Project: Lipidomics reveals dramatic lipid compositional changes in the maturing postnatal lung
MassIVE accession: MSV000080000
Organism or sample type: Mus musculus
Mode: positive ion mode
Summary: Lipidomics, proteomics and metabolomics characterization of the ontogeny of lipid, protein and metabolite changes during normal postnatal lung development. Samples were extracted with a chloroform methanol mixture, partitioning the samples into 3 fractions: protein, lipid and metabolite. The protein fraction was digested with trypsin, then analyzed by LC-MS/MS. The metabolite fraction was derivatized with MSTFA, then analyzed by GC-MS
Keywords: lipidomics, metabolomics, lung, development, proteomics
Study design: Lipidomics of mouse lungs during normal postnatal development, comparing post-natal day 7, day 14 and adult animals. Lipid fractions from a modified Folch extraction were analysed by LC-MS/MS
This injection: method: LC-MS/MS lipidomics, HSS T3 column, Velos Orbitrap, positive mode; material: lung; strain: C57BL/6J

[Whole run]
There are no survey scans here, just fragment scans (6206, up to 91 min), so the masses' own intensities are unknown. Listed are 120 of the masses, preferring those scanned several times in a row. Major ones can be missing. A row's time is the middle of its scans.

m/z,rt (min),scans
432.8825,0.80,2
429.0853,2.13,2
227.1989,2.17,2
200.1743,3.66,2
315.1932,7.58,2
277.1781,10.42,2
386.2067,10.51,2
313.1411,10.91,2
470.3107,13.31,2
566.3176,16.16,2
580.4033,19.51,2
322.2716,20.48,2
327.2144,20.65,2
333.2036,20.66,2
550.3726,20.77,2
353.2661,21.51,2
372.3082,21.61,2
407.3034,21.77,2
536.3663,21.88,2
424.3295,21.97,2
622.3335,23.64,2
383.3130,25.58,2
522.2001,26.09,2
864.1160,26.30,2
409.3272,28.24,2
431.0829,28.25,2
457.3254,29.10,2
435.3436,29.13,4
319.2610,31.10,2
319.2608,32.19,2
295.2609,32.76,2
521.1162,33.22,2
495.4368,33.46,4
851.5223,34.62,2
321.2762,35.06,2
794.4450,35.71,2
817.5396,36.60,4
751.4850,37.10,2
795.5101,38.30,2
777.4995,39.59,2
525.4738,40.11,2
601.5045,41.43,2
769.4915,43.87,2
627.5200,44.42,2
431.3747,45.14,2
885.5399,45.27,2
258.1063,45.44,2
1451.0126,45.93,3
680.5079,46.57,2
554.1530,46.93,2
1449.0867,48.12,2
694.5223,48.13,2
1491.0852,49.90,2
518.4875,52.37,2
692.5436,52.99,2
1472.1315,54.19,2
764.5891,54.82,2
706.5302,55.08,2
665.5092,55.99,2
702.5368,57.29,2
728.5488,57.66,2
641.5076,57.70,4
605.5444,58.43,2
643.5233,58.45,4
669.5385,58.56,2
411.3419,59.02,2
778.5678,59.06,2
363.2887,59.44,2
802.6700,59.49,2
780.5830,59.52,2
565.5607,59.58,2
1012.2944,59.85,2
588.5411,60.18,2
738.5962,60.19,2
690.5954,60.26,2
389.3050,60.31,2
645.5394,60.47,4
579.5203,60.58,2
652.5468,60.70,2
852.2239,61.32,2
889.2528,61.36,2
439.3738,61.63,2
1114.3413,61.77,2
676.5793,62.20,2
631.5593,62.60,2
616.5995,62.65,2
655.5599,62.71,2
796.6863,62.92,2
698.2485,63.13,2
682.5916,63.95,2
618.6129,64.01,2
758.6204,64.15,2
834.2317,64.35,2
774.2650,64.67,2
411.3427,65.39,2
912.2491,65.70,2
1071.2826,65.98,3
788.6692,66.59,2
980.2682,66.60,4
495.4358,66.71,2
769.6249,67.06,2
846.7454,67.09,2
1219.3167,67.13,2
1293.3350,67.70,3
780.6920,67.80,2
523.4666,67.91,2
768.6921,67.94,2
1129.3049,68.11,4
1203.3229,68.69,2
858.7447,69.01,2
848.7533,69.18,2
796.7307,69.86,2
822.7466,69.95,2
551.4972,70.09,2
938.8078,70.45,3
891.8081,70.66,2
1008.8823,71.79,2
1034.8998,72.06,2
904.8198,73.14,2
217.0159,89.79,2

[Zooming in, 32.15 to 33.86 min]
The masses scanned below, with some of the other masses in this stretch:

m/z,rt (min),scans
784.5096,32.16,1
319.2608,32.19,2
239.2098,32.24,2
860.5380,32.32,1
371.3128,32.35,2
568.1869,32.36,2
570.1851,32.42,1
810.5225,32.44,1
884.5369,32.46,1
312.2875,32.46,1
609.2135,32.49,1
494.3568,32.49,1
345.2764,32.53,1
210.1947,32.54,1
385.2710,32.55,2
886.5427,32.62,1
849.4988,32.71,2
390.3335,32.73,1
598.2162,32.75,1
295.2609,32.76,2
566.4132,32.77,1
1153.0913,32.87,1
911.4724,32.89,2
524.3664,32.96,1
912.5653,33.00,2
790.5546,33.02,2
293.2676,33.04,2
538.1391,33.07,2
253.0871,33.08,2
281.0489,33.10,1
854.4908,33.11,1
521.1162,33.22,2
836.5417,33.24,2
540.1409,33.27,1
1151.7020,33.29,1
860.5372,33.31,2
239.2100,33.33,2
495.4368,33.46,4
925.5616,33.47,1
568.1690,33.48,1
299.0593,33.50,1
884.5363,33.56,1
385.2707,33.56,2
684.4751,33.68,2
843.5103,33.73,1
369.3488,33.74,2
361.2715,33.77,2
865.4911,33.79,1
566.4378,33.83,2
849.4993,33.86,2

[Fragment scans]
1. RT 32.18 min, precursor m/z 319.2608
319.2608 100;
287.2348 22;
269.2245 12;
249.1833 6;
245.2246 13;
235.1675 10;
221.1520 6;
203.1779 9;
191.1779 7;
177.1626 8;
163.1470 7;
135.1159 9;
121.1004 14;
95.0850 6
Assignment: [M+H]+ of FA 20:4 methyl ester, C21H34O2; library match, given at the level the spectrum supports. Double-bond position and branching are not determined. Class: fatty acid ester.

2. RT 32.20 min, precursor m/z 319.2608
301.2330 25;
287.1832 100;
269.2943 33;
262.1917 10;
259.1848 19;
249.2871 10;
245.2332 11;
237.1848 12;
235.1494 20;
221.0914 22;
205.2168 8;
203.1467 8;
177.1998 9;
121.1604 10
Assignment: Best ion formula, uncertain: C21H35O2+. Much of the strong signal is not assigned to this ion.

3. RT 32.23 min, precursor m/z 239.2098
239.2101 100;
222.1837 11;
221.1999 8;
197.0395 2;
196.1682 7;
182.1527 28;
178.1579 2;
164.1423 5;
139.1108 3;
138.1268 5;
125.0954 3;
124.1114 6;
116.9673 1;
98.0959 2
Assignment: Fragments: 222.1837 C14H24NO+, 221.1999 C14H25N2+, 196.1682 C12H22NO+, 182.1527 C11H20NO+, 164.1423 C11H18N+, 124.1114 C8H14N+. Likely formula C14H26N2O ([M+H]+, ion C14H27N2O+).

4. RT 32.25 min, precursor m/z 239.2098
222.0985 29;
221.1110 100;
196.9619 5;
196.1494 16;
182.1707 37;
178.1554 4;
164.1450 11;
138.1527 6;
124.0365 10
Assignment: Ion formula C14H27N2O+; adduct and structure open. This scan alone may not settle the call. Much of the strong signal is not assigned to this ion.

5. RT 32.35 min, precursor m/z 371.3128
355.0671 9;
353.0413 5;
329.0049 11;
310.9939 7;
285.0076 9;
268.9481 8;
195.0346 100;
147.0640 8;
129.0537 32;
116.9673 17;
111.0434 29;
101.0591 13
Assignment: Assigned ions: 147.0640 C6H11O4+, 129.0537 C6H9O3+, 111.0434 C6H7O2+, 101.0591 C5H9O2+. Ion formula C22H43O4+; adduct and structure open. Much of the strong signal is not assigned to this ion.

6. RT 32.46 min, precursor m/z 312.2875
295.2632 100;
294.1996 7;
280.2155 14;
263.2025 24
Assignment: Ion formula C19H38NO2+; adduct and structure open.

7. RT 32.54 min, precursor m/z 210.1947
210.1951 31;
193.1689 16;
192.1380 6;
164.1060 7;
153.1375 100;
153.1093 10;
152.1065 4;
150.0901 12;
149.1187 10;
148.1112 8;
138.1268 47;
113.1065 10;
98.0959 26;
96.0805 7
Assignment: Assigned ions: 193.1689 C12H21N2+, 153.1375 C9H17N2+, 138.1268 C9H16N+, 98.0959 C6H12N+. Likely formula C12H23N3 ([M+H]+, ion C12H24N3+).

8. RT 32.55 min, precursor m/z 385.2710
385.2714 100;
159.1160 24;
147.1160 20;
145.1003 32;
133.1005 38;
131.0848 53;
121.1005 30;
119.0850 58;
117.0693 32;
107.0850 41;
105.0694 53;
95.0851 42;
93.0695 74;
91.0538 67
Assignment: Fragment formulas: 119.0850 C9H11+, 105.0694 C8H9+, 93.0695 C7H9+, 91.0538 C7H7+. Ion formula C25H37O3+; adduct and structure open.

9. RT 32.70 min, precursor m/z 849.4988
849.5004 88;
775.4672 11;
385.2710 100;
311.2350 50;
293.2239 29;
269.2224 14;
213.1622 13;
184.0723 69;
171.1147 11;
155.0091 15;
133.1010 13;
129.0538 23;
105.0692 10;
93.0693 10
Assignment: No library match. No formula scored well. By mass alone: 133.1010 C10H13+, 105.0692 C8H9+, 93.0693 C7H9+.

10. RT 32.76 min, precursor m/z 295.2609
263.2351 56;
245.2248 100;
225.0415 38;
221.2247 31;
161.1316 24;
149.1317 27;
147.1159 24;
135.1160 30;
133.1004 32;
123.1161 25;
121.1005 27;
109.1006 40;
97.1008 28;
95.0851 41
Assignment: Fragments: 263.2351 C18H31O+, 245.2248 C18H29+, 109.1006 C8H13+, 95.0851 C7H11+. Likely formula C19H34O2 ([M+H]+, ion C19H35O2+). Likely class: Fatty Acyls.

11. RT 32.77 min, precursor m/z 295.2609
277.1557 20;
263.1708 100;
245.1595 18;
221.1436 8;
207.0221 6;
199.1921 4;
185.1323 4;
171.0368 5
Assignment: Ion formula C19H35O2+; adduct and structure open. This scan alone may not settle the call. Much of the strong signal is not assigned to this ion.

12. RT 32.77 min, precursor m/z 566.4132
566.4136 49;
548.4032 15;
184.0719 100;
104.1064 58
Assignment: Fragments: 548.4032 C29H59NO6P+, 184.0719 C5H15NO4P+, 104.1064 C5H14NO+. lysophosphatidylcholine; LPC 21:0; C29H60NO7P; [M+H]+.

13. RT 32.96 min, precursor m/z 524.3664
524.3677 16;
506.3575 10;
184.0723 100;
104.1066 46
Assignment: lysophosphatidylcholine; LPC 18:0; C26H54NO7P; [M+H]+.

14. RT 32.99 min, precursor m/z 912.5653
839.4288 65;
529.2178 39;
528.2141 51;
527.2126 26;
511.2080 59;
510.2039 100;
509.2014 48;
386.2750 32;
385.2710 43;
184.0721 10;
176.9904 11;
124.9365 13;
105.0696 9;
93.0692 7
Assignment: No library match. No formula scored well. By mass alone: 105.0696 C8H9+, 93.0692 C7H9+.

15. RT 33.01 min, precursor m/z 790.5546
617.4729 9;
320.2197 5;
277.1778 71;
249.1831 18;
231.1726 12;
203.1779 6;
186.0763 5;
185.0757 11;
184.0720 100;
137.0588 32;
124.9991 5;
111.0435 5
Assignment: Assigned product ions: 277.1778 C17H25O3+, 184.0720 C5H15NO4P+. Likely the lipid PC 34:2;O2 (C42H80NO10P, [M+H]+).

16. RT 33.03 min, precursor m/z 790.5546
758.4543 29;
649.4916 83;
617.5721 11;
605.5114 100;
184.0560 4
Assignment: Best ion formula, uncertain: C42H81NO10P+. This scan alone may not settle the call.

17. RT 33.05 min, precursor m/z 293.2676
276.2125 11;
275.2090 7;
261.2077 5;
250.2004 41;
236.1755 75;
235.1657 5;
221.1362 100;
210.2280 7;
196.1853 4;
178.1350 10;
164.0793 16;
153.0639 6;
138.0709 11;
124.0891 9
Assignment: Ion formula C17H33N4+; adduct and structure open. This scan alone may not settle the call. Much of the strong signal is not assigned to this ion.

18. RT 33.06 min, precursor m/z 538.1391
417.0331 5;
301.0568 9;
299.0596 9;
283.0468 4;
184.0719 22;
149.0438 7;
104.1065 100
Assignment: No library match. Candidate ion formulas, none certain: C24H25N3NaO10+, score 0.12. By mass alone: 104.1065 C5H14NO+.

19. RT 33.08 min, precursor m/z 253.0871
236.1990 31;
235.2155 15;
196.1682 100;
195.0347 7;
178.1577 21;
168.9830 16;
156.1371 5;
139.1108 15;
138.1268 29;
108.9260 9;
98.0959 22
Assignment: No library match. No formula scored well.

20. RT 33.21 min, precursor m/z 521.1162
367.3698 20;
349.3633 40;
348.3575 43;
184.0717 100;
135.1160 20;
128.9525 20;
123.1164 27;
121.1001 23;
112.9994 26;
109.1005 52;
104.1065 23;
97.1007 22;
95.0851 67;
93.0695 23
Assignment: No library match. No formula scored well. By mass alone: 123.1164 C9H15+, 121.1001 C9H13+, 109.1005 C8H13+, 104.1065 C5H14NO+, 95.0851 C7H11+.

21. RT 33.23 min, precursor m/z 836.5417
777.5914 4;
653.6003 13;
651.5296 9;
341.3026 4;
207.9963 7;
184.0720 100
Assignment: Tentatively CCCc1oc(CCCCCCCCC(=O)OCC(COP(=O)([O-])OCC[N+](C)(C)C)OC(=O)CCCC=CCC=CCC=CCC=CCCCCCO)c(C)c1C or a related isomer (C46H78NO10P, [M+H]+). Likely class: Glycerophospholipids.

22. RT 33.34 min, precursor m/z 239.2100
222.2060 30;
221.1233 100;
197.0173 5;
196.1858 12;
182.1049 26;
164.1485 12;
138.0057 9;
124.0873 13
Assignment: Ion formula C14H27N2O+; adduct and structure open. This scan alone may not settle the call. Much of the strong signal is not assigned to this ion.

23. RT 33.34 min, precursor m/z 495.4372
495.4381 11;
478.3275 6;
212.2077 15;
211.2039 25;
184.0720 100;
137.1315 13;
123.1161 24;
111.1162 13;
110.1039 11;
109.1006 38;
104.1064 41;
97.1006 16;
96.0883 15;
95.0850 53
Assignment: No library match. No formula scored well. By mass alone: 123.1161 C9H15+, 109.1006 C8H13+, 104.1064 C5H14NO+, 97.1006 C7H13+, 95.0850 C7H11+.

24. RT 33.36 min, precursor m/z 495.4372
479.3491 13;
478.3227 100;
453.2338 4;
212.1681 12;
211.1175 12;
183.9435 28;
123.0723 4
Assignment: Best ion formula, uncertain: C31H59O4+. This scan alone may not settle the call. Much of the strong signal is not assigned to this ion.

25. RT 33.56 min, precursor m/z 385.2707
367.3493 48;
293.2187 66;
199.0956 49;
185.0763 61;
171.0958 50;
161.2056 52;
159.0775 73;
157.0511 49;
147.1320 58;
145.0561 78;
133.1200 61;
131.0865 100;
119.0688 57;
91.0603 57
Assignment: Best ion formula, uncertain: C25H37O3+. Much of the strong signal is not assigned to this ion.

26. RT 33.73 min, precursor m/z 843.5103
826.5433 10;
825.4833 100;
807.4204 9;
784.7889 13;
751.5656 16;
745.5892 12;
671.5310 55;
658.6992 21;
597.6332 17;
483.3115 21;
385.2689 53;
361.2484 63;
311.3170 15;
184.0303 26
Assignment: Best ion formula, uncertain: C48H76O10P+.

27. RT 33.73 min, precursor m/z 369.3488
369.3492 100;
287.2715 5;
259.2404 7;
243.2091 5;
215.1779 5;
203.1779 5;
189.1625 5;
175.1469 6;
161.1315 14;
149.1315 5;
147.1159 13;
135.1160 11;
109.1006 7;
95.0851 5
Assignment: Tentatively Cholesterol, CC(C)CCCC(C)C1CCC2C3CC=C4CC(O)CCC4(C)C3CCC12C or a related isomer (C27H46O, [M+H-H2O]+). Likely class: Steroids and steroid derivatives.
Candidates for C27H46O [M+H-H2O]+, with the chance of each:
Cholesterol, CC(C)CCCC(C)C1CCC2C3CC=C4CC(O)CCC4(C)C3CCC12C: 0.31
not listed: 0.69

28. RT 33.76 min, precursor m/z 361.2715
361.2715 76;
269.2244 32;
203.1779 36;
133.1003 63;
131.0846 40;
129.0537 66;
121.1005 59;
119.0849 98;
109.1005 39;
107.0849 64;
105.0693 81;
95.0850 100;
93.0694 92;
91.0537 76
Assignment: Fragment formulas: 119.0849 C9H11+, 105.0693 C8H9+, 95.0850 C7H11+, 93.0694 C7H9+. Ion formula C23H37O3+; adduct and structure open.

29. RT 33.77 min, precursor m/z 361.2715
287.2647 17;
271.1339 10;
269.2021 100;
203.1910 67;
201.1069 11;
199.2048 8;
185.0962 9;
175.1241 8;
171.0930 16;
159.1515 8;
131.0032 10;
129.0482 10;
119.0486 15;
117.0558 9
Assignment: Ion formula C23H37O3+; adduct and structure open. This scan alone may not settle the call. Much of the strong signal is not assigned to this ion.

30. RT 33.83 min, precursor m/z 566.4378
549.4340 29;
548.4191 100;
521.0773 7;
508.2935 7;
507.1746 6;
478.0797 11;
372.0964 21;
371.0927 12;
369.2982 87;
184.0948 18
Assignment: Fragments: 369.2982 C22H41O4+, 184.0948 C9H14NO3+. Best ion formula, uncertain: C33H60NO6+.

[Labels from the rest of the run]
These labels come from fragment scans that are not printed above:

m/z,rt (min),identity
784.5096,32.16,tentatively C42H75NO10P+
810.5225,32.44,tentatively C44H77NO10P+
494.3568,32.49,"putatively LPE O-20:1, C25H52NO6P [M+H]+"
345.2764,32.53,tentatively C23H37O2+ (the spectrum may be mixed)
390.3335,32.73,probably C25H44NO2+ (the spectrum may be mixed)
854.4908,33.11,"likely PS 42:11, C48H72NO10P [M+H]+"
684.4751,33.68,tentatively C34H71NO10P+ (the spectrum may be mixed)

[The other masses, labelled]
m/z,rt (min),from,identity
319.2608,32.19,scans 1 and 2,"putatively FA 20:4 methyl ester, C21H34O2 [M+H]+"
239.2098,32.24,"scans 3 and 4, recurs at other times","probably C14H26N2O [M+H]+ (perhaps background, or a peak's tail)"
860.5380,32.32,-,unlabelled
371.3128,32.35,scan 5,probably C22H43O4+ (the spectrum may be mixed)
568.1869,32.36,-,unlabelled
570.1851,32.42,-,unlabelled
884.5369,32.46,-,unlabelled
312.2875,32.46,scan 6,C19H38NO2+
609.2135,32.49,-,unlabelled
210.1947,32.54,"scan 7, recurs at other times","probably C12H23N3 [M+H]+ (perhaps background, or a peak's tail)"
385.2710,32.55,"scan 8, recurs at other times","C25H37O3+ (perhaps background, or a peak's tail)"
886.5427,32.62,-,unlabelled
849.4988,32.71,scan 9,unlabelled
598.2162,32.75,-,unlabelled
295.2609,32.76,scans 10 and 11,probably C19H34O2 [M+H]+
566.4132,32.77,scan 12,"LPC 21:0, C29H60NO7P [M+H]+"
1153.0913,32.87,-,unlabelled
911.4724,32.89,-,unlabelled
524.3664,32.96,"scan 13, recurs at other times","LPC 18:0, C26H54NO7P [M+H]+ (perhaps background, or a peak's tail)"
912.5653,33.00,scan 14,unlabelled
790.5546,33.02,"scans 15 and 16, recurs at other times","likely PC 34:2;O2, C42H80NO10P [M+H]+ (perhaps background, or a peak's tail)"
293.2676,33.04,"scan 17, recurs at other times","probably C17H33N4+ (the spectrum may be mixed) (perhaps background, or a peak's tail)"
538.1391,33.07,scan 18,unlabelled
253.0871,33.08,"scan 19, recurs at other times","unlabelled (perhaps background, or a peak's tail)"
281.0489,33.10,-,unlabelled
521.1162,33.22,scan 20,unlabelled
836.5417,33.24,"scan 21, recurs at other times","tentatively CCCc1oc(CCCCCCCCC(=O)OCC(COP(=O)([O-])OCC[N+](C)(C)C)OC(=O)CCCC=CCC=CCC=CCC=CCCCCCO)c(C)c1C or an isomer, C46H78NO10P [M+H]+ (perhaps background, or a peak's tail)"
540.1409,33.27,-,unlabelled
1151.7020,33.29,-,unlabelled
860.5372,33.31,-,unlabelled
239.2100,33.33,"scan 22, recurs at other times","probably C14H27N2O+ (the spectrum may be mixed) (perhaps background, or a peak's tail)"
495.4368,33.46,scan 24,tentatively C31H59O4+ (the spectrum may be mixed)
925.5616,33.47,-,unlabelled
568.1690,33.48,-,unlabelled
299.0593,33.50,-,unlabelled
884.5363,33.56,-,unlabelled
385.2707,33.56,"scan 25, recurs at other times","tentatively C25H37O3+ (the spectrum may be mixed) (perhaps background, or a peak's tail)"
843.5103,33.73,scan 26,tentatively C48H76O10P+
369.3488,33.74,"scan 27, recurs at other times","tentatively Cholesterol or an isomer, C27H46O [M+H-H2O]+ (perhaps background, or a peak's tail)"
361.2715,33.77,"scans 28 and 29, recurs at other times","C23H37O3+ (perhaps background, or a peak's tail)"
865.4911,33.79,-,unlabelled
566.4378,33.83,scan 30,tentatively C33H60NO6+
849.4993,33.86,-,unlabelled